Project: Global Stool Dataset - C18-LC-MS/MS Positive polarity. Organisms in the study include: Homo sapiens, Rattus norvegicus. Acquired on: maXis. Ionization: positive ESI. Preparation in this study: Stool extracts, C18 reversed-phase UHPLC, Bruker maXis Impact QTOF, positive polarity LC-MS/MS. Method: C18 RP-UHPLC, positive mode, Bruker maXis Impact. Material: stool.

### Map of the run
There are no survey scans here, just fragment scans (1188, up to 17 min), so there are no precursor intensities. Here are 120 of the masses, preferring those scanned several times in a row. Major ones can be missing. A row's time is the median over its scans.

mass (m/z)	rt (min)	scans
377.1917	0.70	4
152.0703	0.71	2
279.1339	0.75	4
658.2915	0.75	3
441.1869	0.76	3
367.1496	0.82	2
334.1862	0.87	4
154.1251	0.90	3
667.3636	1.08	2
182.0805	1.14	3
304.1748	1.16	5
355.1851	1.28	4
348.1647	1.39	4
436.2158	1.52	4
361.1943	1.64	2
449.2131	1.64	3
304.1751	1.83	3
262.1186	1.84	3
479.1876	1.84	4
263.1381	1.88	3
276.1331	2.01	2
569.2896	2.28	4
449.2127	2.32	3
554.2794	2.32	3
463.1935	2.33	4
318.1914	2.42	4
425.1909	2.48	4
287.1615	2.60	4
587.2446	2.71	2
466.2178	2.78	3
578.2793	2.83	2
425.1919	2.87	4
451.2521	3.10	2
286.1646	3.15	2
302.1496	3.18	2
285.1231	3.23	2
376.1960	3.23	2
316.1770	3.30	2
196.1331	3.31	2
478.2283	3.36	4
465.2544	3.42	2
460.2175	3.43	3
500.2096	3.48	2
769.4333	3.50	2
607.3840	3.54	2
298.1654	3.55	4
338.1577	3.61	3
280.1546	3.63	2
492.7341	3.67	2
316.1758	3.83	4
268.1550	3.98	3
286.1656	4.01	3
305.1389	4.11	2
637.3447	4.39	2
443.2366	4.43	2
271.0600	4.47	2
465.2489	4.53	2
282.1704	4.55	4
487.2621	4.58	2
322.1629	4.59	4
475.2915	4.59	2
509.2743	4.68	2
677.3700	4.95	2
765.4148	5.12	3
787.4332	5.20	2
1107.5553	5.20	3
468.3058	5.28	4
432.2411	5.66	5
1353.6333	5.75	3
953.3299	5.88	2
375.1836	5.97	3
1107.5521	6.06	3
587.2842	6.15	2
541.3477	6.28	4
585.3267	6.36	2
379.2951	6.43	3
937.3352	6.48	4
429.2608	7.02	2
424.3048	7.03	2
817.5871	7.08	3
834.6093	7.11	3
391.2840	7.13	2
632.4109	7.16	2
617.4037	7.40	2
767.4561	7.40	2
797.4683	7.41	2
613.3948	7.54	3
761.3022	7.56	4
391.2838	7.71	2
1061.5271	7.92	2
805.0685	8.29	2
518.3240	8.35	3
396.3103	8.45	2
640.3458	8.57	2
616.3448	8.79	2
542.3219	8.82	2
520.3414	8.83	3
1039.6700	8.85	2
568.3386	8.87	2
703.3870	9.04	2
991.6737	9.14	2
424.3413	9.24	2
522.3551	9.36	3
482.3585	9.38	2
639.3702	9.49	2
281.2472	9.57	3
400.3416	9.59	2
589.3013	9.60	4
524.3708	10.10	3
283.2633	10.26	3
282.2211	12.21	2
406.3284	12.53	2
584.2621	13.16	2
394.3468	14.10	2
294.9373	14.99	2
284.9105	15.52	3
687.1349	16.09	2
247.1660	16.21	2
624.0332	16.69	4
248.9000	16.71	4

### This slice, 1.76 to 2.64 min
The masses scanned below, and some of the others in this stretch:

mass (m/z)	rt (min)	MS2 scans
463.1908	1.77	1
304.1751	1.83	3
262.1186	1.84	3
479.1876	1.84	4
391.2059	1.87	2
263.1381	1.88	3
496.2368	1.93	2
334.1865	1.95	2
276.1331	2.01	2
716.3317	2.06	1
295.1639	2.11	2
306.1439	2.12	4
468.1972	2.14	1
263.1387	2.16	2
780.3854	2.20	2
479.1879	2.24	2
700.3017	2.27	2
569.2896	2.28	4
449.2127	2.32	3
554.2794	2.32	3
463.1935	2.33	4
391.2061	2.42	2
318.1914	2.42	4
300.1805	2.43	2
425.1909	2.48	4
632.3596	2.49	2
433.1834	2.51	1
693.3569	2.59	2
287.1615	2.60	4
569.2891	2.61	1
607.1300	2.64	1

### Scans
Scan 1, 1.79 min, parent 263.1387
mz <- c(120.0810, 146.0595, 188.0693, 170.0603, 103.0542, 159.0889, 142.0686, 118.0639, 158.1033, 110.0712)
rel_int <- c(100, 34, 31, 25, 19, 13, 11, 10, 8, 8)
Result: C14H19N2O3+; most likely C14H18N2O3 as [M+H]+. No structure assigned. A better scan would help confirm this. Confidence 0.79.

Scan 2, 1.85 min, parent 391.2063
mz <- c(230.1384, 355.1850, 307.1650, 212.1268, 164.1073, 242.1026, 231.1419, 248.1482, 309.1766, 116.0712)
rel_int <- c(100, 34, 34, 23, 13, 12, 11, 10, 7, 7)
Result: C17H31N2O8+; most likely C17H30N2O8 as [M+H]+. No structure assigned. Confidence 0.92. Class: Carboxylic acids and derivatives.
Structure candidates for C17H30N2O8 [M+H]+, most likely first:
- CC(C)CC(NCC(=O)C(O)C(O)C(O)CO)C(=O)N1CCCC1C(=O)O (in silico) 0.17
- CCC(C)C(NCC(=O)C(O)C(O)C(O)CO)C(=O)N1CCCC1C(=O)O (in silico) 0.03
- none of these 0.80

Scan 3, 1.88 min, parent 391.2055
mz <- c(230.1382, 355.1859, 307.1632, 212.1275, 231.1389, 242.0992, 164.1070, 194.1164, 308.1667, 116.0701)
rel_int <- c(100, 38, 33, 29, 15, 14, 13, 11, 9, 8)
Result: C17H31N2O8+; most likely C17H30N2O8 as [M+H]+. No structure assigned. Confidence 0.92. Class: Carboxylic acids and derivatives.
Structure candidates for C17H30N2O8 [M+H]+, most likely first:
- CC(C)CC(NCC(=O)C(O)C(O)C(O)CO)C(=O)N1CCCC1C(=O)O (in silico) 0.17
- CCC(C)C(NCC(=O)C(O)C(O)C(O)CO)C(=O)N1CCCC1C(=O)O (in silico) 0.03
- none of these 0.80

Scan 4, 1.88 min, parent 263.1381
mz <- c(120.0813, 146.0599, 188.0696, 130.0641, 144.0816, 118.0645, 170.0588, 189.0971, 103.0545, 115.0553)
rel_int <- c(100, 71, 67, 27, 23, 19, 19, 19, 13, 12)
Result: C14H19N2O3+; most likely C14H18N2O3 as [M+H]+. No structure assigned. Confidence 0.80.

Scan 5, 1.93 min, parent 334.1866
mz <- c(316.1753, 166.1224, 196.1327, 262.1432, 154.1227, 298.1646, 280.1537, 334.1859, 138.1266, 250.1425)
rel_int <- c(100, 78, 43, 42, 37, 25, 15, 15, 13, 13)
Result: C15H28NO7+; most likely C15H27NO7 as [M+H]+. No structure assigned. Confidence 0.91.

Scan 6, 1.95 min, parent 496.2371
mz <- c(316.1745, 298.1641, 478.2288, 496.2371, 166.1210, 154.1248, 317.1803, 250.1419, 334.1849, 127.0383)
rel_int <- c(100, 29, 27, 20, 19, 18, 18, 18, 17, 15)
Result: Ion formula probably C21H38NO12+. Confidence 0.54.

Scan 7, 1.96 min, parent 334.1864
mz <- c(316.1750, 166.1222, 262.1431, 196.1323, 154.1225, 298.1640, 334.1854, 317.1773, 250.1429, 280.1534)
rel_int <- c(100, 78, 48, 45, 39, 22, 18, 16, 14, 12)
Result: C15H28NO7+; most likely C15H27NO7 as [M+H]+. No structure assigned. Confidence 0.91.

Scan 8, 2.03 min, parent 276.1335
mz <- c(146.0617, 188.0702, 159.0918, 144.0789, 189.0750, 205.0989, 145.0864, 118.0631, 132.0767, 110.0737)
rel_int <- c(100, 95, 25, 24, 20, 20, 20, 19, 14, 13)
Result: Composition C14H18N3O3+; not identified further. A better scan would help confirm this.

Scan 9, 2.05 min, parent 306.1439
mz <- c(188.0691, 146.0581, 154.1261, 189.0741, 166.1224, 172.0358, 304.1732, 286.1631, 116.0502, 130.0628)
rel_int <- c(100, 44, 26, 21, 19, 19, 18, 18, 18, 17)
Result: Ion formula probably C15H20N3O4+. A better scan would help confirm this.

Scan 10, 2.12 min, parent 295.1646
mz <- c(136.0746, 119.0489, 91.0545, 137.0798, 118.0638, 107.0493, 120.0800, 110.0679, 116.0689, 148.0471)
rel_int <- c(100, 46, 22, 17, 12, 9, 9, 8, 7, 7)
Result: C15H23N2O4+; most likely C15H22N2O4 as [M+H]+. No structure assigned. Confidence 0.89. Class: Carboxylic acids and derivatives.

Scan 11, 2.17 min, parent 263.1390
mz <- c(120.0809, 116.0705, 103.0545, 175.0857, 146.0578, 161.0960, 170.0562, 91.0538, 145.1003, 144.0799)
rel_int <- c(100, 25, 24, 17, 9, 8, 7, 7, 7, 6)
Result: Ion formula probably C14H19N2O3+. Confidence 0.54.

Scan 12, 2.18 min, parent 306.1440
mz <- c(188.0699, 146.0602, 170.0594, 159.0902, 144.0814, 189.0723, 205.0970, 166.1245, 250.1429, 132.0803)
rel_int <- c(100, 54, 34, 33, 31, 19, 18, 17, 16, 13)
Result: Ion formula probably C15H20N3O4+. Confidence 0.80. Class: Carboxylic acids and derivatives.

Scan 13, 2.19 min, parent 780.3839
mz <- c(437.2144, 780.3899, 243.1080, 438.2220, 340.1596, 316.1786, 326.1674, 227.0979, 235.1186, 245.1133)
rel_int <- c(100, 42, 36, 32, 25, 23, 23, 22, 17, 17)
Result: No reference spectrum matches. Formula: undetermined.

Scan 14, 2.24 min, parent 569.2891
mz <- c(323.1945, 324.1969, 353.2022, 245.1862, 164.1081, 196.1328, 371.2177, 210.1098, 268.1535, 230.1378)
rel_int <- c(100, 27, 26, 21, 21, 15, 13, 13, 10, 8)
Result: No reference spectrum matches. Formula: undetermined.

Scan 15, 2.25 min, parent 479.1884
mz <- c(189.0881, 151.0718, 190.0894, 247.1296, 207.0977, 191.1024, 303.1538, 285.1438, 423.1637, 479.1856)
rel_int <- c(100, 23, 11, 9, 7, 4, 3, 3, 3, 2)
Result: C20H27N6O8+; most likely C20H26N6O8 as [M+H]+. No structure assigned. Confidence 0.73.

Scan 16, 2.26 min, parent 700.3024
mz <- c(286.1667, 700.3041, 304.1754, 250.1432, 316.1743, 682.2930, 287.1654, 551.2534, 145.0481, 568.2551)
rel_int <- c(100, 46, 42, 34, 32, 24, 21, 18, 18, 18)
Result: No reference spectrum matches. Formula: undetermined. Precursor loses H2O to 682.2930.

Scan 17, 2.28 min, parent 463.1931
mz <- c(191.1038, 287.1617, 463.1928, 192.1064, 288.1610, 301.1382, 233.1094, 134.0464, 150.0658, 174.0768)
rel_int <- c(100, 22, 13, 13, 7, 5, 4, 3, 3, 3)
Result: Tentatively abacavir 5'-glucuronide, Nc1nc(NC2CC2)c2ncn(C3C=CC(COC4OC(C(=O)O)C(O)C(O)C4O)C3)c2n1 or a related isomer (C20H26N6O7, [M+H]+). Confidence 0.66.

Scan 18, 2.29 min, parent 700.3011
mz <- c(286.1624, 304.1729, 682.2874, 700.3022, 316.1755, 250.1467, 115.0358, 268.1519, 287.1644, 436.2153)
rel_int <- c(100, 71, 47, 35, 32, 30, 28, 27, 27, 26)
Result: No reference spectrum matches. Tentative formulas, best first: C37H45F3N3O5S+, score 0.88; C37H47N3NaO7S+, score 0.12. The first would be C37H44F3N3O5S as [M+H]+. Precursor loses H2O to 682.2874.

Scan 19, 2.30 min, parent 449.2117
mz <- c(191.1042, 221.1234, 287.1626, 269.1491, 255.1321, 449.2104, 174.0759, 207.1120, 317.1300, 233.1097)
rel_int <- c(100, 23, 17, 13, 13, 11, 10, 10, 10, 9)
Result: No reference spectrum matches. Formula: undetermined. Precursor loses C6H12O6 to 269.1491.

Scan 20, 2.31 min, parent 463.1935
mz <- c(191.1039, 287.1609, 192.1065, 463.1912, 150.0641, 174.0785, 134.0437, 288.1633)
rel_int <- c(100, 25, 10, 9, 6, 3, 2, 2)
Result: Tentatively abacavir 5'-glucuronide, Nc1nc(NC2CC2)c2ncn(C3C=CC(COC4OC(C(=O)O)C(O)C(O)C4O)C3)c2n1 or a related isomer (C20H26N6O7, [M+H]+). Confidence 0.70.

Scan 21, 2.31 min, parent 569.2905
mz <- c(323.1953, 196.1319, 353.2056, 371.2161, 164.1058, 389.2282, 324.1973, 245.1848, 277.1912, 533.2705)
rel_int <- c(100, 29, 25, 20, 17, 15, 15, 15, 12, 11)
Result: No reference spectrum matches. Formula: undetermined. Precursor loses 2 H2O to 533.2705, C6H12O6 to 389.2282, C12H20O10 to 245.1848.

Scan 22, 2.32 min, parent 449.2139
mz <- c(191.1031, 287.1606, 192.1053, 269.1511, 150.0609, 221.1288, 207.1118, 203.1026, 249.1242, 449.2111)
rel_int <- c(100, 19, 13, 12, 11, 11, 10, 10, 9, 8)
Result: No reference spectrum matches. Formula: undetermined. Precursor loses C6H10O5 to 287.1606, C6H12O6 to 269.1511.

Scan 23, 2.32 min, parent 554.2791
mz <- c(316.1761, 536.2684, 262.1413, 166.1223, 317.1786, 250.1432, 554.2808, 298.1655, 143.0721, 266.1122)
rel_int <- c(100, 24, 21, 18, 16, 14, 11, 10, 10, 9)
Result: Ion formula probably C23H41N5NaO9+. This ion alone may not settle the call. Confidence 0.51.

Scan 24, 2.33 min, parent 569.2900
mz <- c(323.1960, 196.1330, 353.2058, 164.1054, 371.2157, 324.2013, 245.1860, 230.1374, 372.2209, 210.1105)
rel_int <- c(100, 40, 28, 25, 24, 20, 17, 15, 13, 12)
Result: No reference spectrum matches. Formula: undetermined. Precursor loses C12H20O10 to 245.1860.

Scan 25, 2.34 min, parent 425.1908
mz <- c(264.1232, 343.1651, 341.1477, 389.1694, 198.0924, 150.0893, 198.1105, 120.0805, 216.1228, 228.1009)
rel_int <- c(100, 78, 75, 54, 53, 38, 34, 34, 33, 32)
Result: C20H29N2O8+; most likely C20H28N2O8 as [M+H]+. No structure assigned. Confidence 0.91. Class: Carboxylic acids and derivatives.
Structure candidates for C20H28N2O8 [M+H]+, most likely first:
- O=C(CNC(Cc1ccccc1)C(=O)N1CCCC1C(=O)O)C(O)C(O)C(O)CO (in silico) 0.09
- O=C(O)C1CCCN1C(=O)C(Cc1ccccc1)NCC1(O)OC(CO)C(O)C1O (in silico) 0.06
- none of these 0.85

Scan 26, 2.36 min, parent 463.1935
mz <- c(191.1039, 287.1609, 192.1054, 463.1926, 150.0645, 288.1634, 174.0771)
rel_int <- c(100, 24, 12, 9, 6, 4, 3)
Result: Tentatively abacavir 5'-glucuronide, Nc1nc(NC2CC2)c2ncn(C3C=CC(COC4OC(C(=O)O)C(O)C(O)C4O)C3)c2n1 or a related isomer (C20H26N6O7, [M+H]+). Confidence 0.70. Class: Purine nucleosides.

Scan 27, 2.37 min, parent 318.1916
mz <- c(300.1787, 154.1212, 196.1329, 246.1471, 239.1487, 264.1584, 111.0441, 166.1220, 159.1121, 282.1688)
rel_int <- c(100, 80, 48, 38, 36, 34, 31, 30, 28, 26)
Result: C15H28NO6+; most likely C15H27NO6 as [M+H]+. No structure assigned. Confidence 0.91.

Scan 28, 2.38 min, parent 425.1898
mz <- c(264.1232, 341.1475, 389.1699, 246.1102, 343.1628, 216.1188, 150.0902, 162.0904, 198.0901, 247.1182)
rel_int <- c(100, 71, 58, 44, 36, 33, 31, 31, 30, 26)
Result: C20H29N2O8+; most likely C20H28N2O8 as [M+H]+. No structure assigned. Confidence 0.93. Class: Carboxylic acids and derivatives.
Structure candidates for C20H28N2O8 [M+H]+, most likely first:
- O=C(CNC(Cc1ccccc1)C(=O)N1CCCC1C(=O)O)C(O)C(O)C(O)CO (in silico) 0.09
- O=C(O)C1CCCN1C(=O)C(Cc1ccccc1)NCC1(O)OC(CO)C(O)C1O (in silico) 0.06
- none of these 0.85

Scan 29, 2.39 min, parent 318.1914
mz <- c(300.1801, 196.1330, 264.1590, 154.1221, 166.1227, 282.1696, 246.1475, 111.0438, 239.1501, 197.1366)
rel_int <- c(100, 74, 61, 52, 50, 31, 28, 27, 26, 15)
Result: C15H28NO6+; most likely C15H27NO6 as [M+H]+. No structure assigned. Confidence 0.94.

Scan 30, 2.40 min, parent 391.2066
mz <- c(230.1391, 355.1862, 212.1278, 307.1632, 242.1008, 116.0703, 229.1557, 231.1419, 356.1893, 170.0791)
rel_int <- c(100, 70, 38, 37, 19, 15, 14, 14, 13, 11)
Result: C17H31N2O8+; most likely C17H30N2O8 as [M+H]+. No structure assigned. Confidence 0.89.
Structure candidates for C17H30N2O8 [M+H]+, most likely first:
- CC(C)CC(NCC(=O)C(O)C(O)C(O)CO)C(=O)N1CCCC1C(=O)O (in silico) 0.17
- CCC(C)C(NCC(=O)C(O)C(O)C(O)CO)C(=O)N1CCCC1C(=O)O (in silico) 0.03
- none of these 0.80

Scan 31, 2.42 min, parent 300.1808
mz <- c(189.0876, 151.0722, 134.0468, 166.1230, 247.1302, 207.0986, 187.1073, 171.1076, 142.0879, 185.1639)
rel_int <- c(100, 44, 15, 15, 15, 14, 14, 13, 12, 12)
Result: Ion formula probably C15H26NO5+. Some main peaks are unassigned, so the spectrum may be mixed.

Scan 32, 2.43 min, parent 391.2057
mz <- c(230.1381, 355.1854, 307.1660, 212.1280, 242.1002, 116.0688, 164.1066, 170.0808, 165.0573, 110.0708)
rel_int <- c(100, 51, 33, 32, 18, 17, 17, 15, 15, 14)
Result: C17H31N2O8+; most likely C17H30N2O8 as [M+H]+. No structure assigned. Confidence 0.87. Class: Carboxylic acids and derivatives.
Structure candidates for C17H30N2O8 [M+H]+, most likely first:
- CC(C)CC(NCC(=O)C(O)C(O)C(O)CO)C(=O)N1CCCC1C(=O)O (in silico) 0.17
- CCC(C)C(NCC(=O)C(O)C(O)C(O)CO)C(=O)N1CCCC1C(=O)O (in silico) 0.03
- none of these 0.80

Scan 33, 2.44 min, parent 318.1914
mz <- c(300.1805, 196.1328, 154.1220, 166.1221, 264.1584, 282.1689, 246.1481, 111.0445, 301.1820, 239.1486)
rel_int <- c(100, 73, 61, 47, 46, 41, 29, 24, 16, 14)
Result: C15H28NO6+; most likely C15H27NO6 as [M+H]+. No structure assigned. Confidence 0.95.

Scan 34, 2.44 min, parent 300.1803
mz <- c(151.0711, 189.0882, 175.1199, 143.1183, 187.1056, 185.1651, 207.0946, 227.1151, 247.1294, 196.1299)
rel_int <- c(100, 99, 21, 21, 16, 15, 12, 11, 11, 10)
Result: Composition C15H26NO5+; not identified further. This ion alone may not settle the call. Some main peaks are unassigned, so the spectrum may be mixed.

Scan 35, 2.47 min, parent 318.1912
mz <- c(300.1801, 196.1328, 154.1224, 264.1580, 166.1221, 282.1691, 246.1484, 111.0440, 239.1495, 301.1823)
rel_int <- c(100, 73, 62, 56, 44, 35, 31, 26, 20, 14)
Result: C15H28NO6+; most likely C15H27NO6 as [M+H]+. No structure assigned. Confidence 0.94.

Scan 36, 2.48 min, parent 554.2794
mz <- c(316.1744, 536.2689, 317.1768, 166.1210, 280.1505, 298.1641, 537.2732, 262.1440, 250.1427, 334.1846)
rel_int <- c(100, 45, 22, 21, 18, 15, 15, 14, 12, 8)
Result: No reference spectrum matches. Formula: undetermined. Precursor loses H2O to 536.2689.

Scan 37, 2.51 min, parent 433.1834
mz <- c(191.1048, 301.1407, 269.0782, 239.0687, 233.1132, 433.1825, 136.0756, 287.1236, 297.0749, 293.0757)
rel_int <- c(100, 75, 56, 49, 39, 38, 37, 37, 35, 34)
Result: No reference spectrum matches. Formula: undetermined. Precursor loses C5H8O4 to 301.1407. Small ions: 136.0756 C8H10NO+. Commonly read as 136.0756 (tyrosine immonium), though other structures fit.

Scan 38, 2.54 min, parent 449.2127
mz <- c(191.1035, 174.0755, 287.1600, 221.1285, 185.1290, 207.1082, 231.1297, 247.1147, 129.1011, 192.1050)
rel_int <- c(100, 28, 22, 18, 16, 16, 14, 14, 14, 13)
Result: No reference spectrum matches. Formula: undetermined. Precursor loses C6H10O5 to 287.1600.

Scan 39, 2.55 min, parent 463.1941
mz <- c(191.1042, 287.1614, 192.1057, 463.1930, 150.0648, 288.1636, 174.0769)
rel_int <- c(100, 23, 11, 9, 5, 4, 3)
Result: Tentatively abacavir 5'-glucuronide, Nc1nc(NC2CC2)c2ncn(C3C=CC(COC4OC(C(=O)O)C(O)C(O)C4O)C3)c2n1 or a related isomer (C20H26N6O7, [M+H]+). Confidence 0.70. Class: Purine nucleosides.

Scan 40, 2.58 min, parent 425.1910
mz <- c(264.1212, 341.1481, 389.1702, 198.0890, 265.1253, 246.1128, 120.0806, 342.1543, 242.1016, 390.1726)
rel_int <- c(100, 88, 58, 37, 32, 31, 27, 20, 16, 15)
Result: C20H29N2O8+; most likely C20H28N2O8 as [M+H]+. No structure assigned. Confidence 0.97. Class: Carboxylic acids and derivatives.
Structure candidates for C20H28N2O8 [M+H]+, most likely first:
- O=C(CNC(Cc1ccccc1)C(=O)N1CCCC1C(=O)O)C(O)C(O)C(O)CO (in silico) 0.19
- O=C(O)C1CCCN1C(=O)C(Cc1ccccc1)NCC1(O)OC(CO)C(O)C1O (in silico) 0.04
- none of these 0.77

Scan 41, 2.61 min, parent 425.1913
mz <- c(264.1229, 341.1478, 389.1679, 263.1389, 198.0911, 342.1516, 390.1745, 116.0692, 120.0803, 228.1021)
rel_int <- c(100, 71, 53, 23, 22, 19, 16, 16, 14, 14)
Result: C20H29N2O8+; most likely C20H28N2O8 as [M+H]+. No structure assigned. Confidence 0.97.
Structure candidates for C20H28N2O8 [M+H]+, most likely first:
- O=C(CNC(Cc1ccccc1)C(=O)N1CCCC1C(=O)O)C(O)C(O)C(O)CO (in silico) 0.19
- O=C(O)C1CCCN1C(=O)C(Cc1ccccc1)NCC1(O)OC(CO)C(O)C1O (in silico) 0.04
- none of these 0.77

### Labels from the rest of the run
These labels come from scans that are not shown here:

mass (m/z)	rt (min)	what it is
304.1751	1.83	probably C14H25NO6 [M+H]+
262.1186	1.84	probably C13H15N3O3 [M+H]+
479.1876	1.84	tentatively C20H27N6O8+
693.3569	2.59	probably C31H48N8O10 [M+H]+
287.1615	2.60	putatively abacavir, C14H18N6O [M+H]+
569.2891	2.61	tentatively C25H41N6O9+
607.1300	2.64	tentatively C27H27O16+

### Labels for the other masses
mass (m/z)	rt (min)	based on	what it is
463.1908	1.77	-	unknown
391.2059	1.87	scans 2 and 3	probably C17H30N2O8 [M+H]+
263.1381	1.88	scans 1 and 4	probably C14H18N2O3 [M+H]+
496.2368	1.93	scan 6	tentatively C21H38NO12+
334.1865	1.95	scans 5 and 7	probably C15H27NO7 [M+H]+
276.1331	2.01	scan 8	probably C14H18N3O3+
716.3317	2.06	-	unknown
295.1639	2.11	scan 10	probably C15H22N2O4 [M+H]+
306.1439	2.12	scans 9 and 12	tentatively C15H20N3O4+
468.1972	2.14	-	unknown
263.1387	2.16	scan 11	tentatively C14H19N2O3+
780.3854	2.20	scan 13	unknown
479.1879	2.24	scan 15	probably C20H26N6O8 [M+H]+
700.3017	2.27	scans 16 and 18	unknown
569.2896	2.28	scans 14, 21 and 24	unknown
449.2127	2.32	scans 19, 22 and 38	unknown
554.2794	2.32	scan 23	tentatively C23H41N5NaO9+
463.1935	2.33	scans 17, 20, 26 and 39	tentatively abacavir 5'-glucuronide or an isomer, C20H26N6O7 [M+H]+
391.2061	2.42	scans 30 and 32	probably C17H30N2O8 [M+H]+
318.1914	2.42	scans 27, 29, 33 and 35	probably C15H27NO6 [M+H]+
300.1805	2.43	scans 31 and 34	tentatively C15H26NO5+ (the spectrum may be mixed)
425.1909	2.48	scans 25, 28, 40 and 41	probably C20H28N2O8 [M+H]+
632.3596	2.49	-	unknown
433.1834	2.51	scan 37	unknown